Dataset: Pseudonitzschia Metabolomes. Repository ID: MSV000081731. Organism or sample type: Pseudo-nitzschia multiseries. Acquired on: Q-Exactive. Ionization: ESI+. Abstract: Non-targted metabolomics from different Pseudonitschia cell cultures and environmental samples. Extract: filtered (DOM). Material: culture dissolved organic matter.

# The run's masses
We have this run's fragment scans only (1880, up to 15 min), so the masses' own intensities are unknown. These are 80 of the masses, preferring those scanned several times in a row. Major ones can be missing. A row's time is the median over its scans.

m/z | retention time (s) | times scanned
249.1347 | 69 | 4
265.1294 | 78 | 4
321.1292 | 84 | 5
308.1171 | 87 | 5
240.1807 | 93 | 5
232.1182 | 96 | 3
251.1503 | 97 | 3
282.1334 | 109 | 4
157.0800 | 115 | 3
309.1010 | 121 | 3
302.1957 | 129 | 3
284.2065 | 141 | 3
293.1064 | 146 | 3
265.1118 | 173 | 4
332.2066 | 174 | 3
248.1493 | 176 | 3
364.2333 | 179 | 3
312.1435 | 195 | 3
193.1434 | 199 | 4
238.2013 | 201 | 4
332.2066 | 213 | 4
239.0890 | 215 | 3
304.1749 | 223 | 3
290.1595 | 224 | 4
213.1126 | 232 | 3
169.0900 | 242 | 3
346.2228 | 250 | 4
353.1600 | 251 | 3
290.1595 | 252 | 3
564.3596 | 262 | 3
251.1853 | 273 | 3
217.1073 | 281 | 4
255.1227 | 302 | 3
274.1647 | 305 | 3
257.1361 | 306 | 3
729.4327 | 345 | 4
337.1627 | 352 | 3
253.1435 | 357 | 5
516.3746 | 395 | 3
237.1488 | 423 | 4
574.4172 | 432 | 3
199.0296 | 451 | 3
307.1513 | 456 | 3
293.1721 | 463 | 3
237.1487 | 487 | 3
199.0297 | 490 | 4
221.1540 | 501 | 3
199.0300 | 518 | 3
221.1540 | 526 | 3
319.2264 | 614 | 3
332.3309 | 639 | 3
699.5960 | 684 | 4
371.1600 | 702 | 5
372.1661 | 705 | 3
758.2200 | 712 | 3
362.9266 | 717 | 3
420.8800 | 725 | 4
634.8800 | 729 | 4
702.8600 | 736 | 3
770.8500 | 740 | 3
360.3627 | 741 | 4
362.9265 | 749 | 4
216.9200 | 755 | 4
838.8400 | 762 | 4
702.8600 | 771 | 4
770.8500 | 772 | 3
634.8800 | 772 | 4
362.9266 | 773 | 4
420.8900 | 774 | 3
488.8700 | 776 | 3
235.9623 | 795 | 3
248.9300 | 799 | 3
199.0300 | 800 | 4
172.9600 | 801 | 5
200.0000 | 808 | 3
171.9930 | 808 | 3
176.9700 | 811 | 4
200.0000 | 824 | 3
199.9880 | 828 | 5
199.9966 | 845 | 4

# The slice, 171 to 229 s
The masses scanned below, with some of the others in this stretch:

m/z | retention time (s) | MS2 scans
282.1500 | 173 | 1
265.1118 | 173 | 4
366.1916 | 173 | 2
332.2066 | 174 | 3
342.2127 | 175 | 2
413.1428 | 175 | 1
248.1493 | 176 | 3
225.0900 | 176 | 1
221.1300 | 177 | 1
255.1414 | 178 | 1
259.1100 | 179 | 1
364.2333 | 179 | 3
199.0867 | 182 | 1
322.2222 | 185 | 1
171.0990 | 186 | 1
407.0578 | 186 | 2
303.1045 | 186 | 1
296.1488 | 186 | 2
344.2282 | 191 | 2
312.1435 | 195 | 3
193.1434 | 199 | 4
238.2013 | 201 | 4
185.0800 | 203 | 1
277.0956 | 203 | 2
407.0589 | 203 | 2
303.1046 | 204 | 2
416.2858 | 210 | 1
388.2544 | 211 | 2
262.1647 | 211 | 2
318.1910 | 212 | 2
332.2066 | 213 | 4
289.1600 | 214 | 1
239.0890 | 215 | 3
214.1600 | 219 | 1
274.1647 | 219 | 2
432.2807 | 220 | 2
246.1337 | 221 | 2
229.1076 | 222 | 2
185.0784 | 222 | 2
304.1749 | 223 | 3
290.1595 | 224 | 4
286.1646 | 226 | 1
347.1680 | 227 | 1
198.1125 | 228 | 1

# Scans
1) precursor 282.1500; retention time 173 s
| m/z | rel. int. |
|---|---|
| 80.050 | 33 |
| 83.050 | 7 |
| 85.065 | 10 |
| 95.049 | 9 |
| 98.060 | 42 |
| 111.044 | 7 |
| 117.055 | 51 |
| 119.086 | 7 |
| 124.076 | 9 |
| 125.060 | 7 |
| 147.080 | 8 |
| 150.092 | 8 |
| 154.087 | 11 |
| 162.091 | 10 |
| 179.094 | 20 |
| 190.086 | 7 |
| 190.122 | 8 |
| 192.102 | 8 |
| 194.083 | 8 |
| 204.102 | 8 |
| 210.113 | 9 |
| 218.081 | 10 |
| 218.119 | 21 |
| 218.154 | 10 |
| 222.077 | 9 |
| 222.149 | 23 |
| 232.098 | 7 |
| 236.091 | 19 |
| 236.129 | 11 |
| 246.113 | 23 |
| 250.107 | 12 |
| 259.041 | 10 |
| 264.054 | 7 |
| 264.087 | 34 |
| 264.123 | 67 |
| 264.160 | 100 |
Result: Small ions: 150.092 C9H12NO+, 125.060 C7H9O2+, 124.076 C7H10NO+, 119.086 C9H11+, 117.055 C5H9O3+, 111.044 C6H7O2+, 98.060 C5H8NO+, 95.049 C6H7O+, 85.065 C5H9O+, 83.050 C5H7O+, 80.050 C5H6N+. No formula scored well. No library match.

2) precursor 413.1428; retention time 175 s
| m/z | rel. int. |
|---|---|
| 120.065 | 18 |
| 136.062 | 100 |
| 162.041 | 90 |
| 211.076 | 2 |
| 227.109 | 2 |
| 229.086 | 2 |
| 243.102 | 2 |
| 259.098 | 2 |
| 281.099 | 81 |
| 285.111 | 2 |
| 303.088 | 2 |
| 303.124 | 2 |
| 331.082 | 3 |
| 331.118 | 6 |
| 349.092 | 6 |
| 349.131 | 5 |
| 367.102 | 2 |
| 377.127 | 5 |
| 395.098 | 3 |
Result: Likely N6-Threonylcarbamoyladenosine, CC(O)C(NC(=O)Nc1ncnc2c1ncn2C1OC(CO)C(O)C1O)C(=O)O (C15H20N6O8, [M+H]+).
Assigned peaks:
- m/z 281.099 C10H13N6O4+
- m/z 162.041 C6H4N5O+
- m/z 136.062 C5H6N5+ protonated adenine
- m/z 120.065 C4H10NO3+
Ranked candidates for C15H20N6O8 [M+H]+:
- N6-Threonylcarbamoyladenosine, CC(O)C(NC(=O)Nc1ncnc2c1ncn2C1OC(CO)C(O)C1O)C(=O)O 0.74
- something else 0.26

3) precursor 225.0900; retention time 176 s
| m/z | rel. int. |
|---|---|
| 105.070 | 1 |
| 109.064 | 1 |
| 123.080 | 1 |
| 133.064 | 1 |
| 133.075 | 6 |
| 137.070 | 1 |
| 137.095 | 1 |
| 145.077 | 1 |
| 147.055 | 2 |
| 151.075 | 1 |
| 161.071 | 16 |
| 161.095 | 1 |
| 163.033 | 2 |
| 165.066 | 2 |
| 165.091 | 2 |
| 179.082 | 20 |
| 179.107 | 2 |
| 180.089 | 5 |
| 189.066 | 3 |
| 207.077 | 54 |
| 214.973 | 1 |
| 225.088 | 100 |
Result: Likely formula C10H12N2O4 ([M+H]+, ion C10H13N2O4+).
Assigned peaks:
- m/z 225.088 C10H13N2O4+ (precursor)
- m/z 207.077 C10H11N2O3+
- m/z 189.066 C10H9N2O2+
- m/z 179.082 C9H11N2O2+
- m/z 161.071 C9H9N2O+
- m/z 147.055 C8H7N2O+
- m/z 133.075 C8H9N2+

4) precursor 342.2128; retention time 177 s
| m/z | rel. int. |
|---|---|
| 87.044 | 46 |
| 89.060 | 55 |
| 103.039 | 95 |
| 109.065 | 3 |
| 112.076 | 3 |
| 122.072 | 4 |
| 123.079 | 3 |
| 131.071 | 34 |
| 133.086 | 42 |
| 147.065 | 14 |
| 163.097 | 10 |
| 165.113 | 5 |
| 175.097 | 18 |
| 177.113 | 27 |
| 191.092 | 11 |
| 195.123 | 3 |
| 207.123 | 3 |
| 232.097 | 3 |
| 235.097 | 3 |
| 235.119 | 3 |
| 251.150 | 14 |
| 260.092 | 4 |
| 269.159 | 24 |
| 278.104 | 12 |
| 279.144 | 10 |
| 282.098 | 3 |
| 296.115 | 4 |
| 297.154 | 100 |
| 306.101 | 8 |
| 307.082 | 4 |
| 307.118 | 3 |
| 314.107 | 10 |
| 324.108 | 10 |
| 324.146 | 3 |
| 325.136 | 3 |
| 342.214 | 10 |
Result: [M+NH4]+ of C14H28O8; a weak lead is CCOC(=O)COCCOCCOCCOCCOCCO or something close to it.
Assigned peaks:
- m/z 342.214 C14H32NO8+ (precursor)
- m/z 297.154 C12H25O8+
- m/z 279.144 C12H23O7+
- m/z 269.159 C11H25O7+
- m/z 177.113 C8H17O4+
- m/z 175.097 C8H15O4+
- m/z 165.113 C7H17O4+
- m/z 163.097 C7H15O4+
- m/z 147.065 C6H11O4+
- m/z 133.086 C6H13O3+
- m/z 131.071 C6H11O3+
- m/z 103.039 C4H7O3+
- m/z 89.060 C4H9O2+
- m/z 87.044 C4H7O2+
Ranked candidates for C14H28O8 [M+NH4]+:
- CCOC(=O)COCCOCCOCCOCCOCCO 0.42
- something else 0.58

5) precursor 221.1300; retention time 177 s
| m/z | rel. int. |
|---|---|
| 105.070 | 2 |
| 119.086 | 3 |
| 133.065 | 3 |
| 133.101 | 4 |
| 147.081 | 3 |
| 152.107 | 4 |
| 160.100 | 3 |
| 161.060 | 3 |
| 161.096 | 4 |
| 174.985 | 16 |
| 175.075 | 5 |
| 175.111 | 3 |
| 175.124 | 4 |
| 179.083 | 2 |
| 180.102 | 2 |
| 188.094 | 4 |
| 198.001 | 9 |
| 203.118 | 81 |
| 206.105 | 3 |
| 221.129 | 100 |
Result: Likely formula C12H16N2O2 ([M+H]+, ion C12H17N2O2+).
Assigned peaks:
- m/z 221.129 C12H17N2O2+ (precursor)
- m/z 203.118 C12H15N2O+
- m/z 175.124 C11H15N2+
- m/z 175.075 C11H11O2+
- m/z 161.096 C11H13O+
- m/z 161.060 C10H9O2+
- m/z 152.107 C9H14NO+
- m/z 133.101 C10H13+

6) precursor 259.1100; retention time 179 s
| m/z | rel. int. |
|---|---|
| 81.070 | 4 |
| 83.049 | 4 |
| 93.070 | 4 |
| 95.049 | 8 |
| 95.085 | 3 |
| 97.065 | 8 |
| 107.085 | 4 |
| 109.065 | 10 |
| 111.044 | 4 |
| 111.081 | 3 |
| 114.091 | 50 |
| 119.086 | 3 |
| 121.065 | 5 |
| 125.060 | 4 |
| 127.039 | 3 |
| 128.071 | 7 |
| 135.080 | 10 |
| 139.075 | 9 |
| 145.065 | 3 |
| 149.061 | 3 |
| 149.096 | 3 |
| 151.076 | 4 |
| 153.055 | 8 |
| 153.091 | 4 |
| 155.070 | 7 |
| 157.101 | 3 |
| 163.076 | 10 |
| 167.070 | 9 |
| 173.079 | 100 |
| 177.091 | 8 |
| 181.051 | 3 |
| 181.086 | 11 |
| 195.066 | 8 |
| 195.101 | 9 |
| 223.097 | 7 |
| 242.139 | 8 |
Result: Small ions: 155.070 C8H11O3+, 153.055 C8H9O3+, 135.080 C9H11O+, 128.071 C6H10NO2+, 114.091 C6H12NO+, 109.065 C7H9O+, 97.065 C6H9O+, 95.049 C6H7O+. No formula scored well. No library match.

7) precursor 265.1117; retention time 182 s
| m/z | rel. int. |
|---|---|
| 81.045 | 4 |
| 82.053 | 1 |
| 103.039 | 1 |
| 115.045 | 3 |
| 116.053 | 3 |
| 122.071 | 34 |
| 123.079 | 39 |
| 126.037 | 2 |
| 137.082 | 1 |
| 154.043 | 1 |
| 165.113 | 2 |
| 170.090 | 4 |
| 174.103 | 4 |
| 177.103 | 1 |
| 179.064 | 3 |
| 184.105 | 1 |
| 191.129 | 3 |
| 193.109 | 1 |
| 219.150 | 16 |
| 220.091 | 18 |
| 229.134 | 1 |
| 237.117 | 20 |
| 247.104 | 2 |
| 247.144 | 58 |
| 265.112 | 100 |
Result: Best ion formula, uncertain: C12H17N4OS+.
Assigned peaks:
- m/z 265.112 C12H17N4OS+ (precursor)
- m/z 237.117 C11H17N4S+
- m/z 220.091 C11H14N3S+
- m/z 191.129 C10H15N4+
- m/z 179.064 C9H11N2S+
- m/z 174.103 C10H12N3+
- m/z 123.079 C6H9N3+•
- m/z 122.071 C6H8N3+
- m/z 116.053 C5H10NS+
- m/z 81.045 C4H5N2+

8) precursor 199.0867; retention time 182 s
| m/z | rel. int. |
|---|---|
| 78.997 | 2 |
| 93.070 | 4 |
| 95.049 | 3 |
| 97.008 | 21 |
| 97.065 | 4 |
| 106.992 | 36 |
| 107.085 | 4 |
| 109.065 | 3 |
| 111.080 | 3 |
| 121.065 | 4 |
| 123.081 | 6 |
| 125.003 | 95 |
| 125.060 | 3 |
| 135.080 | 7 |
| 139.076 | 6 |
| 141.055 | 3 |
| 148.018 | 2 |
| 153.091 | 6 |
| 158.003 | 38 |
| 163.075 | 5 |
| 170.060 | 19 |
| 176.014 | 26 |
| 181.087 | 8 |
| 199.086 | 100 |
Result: Best ion formula, uncertain: C12H11N2O+. This scan alone may not settle the call.

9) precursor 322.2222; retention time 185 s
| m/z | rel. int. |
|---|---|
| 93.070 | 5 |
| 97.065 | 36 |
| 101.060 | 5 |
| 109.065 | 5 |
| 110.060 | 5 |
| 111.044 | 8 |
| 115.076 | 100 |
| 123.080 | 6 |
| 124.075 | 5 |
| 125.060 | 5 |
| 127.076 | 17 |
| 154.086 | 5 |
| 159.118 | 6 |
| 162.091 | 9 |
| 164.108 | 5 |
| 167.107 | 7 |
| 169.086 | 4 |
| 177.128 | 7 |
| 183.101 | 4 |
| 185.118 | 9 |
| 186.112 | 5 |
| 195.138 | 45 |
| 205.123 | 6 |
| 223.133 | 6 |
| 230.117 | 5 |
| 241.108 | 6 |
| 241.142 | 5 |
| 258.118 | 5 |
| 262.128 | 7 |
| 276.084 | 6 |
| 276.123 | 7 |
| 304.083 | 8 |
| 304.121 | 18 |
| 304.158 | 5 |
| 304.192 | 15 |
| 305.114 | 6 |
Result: Best ion formula, uncertain: C15H32NO6+.
Assigned peaks:
- m/z 223.133 C13H19O3+
- m/z 205.123 C13H17O2+
- m/z 195.138 C12H19O2+
- m/z 177.128 C12H17O+
- m/z 169.086 C9H13O3+
- m/z 167.107 C10H15O2+
- m/z 164.108 C10H14NO+
- m/z 162.091 C10H12NO+
- m/z 159.118 C12H15+
- m/z 154.086 C8H12NO2+
- m/z 127.076 C7H11O2+
- m/z 125.060 C7H9O2+
- m/z 124.075 C7H10NO+
- m/z 123.080 C8H11O+
- m/z 115.076 C6H11O2+
- m/z 111.044 C6H7O2+
- m/z 110.060 C6H8NO+
- m/z 109.065 C7H9O+
- m/z 101.060 C5H9O2+
- m/z 97.065 C6H9O+
- m/z 93.070 C7H9+

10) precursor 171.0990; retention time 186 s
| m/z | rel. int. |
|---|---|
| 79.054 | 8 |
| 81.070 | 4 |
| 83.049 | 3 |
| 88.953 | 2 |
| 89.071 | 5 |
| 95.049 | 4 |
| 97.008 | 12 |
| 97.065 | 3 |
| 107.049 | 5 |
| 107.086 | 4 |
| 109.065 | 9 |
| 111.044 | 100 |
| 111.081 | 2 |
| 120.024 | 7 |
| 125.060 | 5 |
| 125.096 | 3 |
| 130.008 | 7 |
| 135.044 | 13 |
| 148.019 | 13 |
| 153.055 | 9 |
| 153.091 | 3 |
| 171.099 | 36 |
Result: Small ions: 111.044 C6H7O2+. No formula scored well. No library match.

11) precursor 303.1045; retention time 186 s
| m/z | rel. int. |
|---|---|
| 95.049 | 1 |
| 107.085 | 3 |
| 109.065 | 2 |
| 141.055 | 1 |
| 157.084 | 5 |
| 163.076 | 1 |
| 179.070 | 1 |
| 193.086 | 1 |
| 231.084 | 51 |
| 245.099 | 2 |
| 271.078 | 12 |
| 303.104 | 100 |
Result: Mass differences fit CH4O to 271.078. Small ions: 107.085 C8H11+. Formula candidates: C17H19O3S+ 0.14; C11H20NaO8+ 0.09. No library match.

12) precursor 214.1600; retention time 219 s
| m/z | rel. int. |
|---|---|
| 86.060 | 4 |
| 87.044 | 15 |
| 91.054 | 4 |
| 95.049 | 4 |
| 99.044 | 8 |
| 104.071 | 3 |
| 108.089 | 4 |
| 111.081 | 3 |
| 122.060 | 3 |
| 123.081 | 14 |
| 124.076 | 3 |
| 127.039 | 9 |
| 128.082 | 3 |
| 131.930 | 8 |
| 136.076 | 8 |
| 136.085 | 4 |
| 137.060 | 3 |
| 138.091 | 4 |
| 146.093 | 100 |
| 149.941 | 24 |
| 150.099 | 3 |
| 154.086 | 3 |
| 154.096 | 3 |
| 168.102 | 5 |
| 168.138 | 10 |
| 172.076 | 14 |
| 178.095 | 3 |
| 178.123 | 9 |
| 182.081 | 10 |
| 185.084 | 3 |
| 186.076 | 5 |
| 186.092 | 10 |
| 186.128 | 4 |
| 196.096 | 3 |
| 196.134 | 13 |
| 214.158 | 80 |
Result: No formula scored well. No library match.

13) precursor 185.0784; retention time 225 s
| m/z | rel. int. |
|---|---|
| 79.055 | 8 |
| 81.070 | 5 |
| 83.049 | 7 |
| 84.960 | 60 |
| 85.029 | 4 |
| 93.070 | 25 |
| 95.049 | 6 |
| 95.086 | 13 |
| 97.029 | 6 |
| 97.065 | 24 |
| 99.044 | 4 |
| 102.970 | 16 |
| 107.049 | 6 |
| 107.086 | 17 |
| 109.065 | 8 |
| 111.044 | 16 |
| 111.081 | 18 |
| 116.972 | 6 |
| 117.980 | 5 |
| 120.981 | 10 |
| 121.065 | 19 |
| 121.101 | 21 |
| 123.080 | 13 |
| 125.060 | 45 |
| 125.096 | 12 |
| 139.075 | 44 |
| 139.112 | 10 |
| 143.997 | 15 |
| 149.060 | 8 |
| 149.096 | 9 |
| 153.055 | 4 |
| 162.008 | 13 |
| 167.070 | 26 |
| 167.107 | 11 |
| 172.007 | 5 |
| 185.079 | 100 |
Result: Ion formula C7H14NaO4+; adduct and structure open. This ion alone may not settle the call.

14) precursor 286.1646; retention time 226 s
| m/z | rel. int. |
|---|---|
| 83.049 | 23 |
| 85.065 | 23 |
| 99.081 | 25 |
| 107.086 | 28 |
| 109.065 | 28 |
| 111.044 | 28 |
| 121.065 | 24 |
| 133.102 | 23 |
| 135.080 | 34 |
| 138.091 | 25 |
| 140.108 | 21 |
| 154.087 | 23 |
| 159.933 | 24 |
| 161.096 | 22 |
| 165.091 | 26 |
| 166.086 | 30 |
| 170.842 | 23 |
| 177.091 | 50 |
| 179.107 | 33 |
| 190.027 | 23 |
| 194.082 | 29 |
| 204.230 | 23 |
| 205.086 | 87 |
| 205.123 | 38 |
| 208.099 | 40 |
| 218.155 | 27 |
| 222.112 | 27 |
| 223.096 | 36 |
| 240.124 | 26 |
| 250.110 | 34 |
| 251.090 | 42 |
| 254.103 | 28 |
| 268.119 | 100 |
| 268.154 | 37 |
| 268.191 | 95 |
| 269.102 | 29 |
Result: Best ion formula, uncertain: C14H24NO5+. This scan alone may not settle the call.
Assigned peaks:
- m/z 268.154 C14H22NO4+
- m/z 240.124 C12H18NO4+
- m/z 223.096 C12H15O4+
- m/z 205.123 C13H17O2+
- m/z 205.086 C12H13O3+
- m/z 179.107 C11H15O2+
- m/z 177.091 C11H13O2+
- m/z 166.086 C9H12NO2+
- m/z 165.091 C10H13O2+
- m/z 161.096 C11H13O+
- m/z 154.087 C8H12NO2+
- m/z 140.108 C8H14NO+
- m/z 138.091 C8H12NO+
- m/z 135.080 C9H11O+
- m/z 133.102 C10H13+
- m/z 121.065 C8H9O+
- m/z 111.044 C6H7O2+
- m/z 109.065 C7H9O+
- m/z 107.086 C8H11+
- m/z 99.081 C6H11O+
- m/z 85.065 C5H9O+
- m/z 83.049 C5H7O+

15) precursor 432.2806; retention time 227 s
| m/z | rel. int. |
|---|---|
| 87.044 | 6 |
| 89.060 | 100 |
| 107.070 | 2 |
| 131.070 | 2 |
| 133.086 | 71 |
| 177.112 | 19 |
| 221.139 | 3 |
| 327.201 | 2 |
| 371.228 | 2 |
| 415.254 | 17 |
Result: Likely Nonaethylene glycol, OCCOCCOCCOCCOCCOCCOCCOCCOCCO (C18H38O10, [M+NH4]+).
Assigned peaks:
- m/z 415.254 C18H39O10+
- m/z 177.112 C8H17O4+
- m/z 133.086 C6H13O3+
- m/z 89.060 C4H9O2+
- m/z 87.044 C4H7O2+
Ranked candidates for C18H38O10 [M+NH4]+:
- Nonaethylene glycol, OCCOCCOCCOCCOCCOCCOCCOCCOCCO 0.88
- something else 0.12

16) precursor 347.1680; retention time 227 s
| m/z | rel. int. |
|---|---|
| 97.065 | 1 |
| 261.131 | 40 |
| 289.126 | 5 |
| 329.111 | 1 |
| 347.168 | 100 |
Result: Likely formula C14H28O8 ([M+Na]+, ion C14H28NaO8+). This ion alone may not settle the call.
Assigned peaks:
- m/z 347.168 C14H28NaO8+ (precursor)
- m/z 289.126 C11H22NaO7+
- m/z 261.131 C10H22NaO6+

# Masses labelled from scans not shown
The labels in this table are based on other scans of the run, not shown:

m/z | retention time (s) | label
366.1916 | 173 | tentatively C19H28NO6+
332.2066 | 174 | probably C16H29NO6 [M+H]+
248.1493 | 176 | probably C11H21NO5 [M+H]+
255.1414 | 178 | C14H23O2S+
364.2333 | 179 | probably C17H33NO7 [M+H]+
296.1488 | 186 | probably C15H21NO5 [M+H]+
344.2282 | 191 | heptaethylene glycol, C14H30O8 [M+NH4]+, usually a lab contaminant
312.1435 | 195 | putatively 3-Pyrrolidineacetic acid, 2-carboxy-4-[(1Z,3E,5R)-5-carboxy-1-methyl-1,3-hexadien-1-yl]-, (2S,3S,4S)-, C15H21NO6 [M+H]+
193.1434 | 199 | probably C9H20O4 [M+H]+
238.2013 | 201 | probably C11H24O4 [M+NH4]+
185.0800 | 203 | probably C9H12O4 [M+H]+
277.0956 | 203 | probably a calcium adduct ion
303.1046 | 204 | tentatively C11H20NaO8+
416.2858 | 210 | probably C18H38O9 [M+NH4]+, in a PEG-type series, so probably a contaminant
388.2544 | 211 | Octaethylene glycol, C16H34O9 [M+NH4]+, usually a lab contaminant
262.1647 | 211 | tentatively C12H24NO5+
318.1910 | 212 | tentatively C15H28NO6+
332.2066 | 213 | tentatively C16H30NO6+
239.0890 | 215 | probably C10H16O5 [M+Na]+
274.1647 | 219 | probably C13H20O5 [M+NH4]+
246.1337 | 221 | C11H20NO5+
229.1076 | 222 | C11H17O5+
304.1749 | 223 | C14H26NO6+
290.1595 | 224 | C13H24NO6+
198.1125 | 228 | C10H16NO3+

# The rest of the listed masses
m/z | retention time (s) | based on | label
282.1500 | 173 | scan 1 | not assigned
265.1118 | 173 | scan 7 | tentatively C12H17N4OS+
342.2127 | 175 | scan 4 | tentatively CCOC(=O)COCCOCCOCCOCCOCCO or an isomer, C14H28O8 [M+NH4]+, usually a lab contaminant
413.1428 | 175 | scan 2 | likely N6-Threonylcarbamoyladenosine, C15H20N6O8 [M+H]+
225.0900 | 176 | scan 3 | probably C10H12N2O4 [M+H]+
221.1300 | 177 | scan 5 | probably C12H16N2O2 [M+H]+
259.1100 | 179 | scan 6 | not assigned
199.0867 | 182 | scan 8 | tentatively C12H11N2O+
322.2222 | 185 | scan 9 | tentatively C15H32NO6+
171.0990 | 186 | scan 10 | not assigned
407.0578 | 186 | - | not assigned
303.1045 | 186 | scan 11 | not assigned
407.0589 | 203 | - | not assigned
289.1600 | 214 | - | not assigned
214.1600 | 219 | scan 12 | not assigned
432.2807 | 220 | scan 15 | likely Nonaethylene glycol, C18H38O10 [M+NH4]+, usually a lab contaminant
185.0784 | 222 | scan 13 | probably C7H14NaO4+
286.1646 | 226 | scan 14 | tentatively C14H24NO5+
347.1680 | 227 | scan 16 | probably C14H28O8 [M+Na]+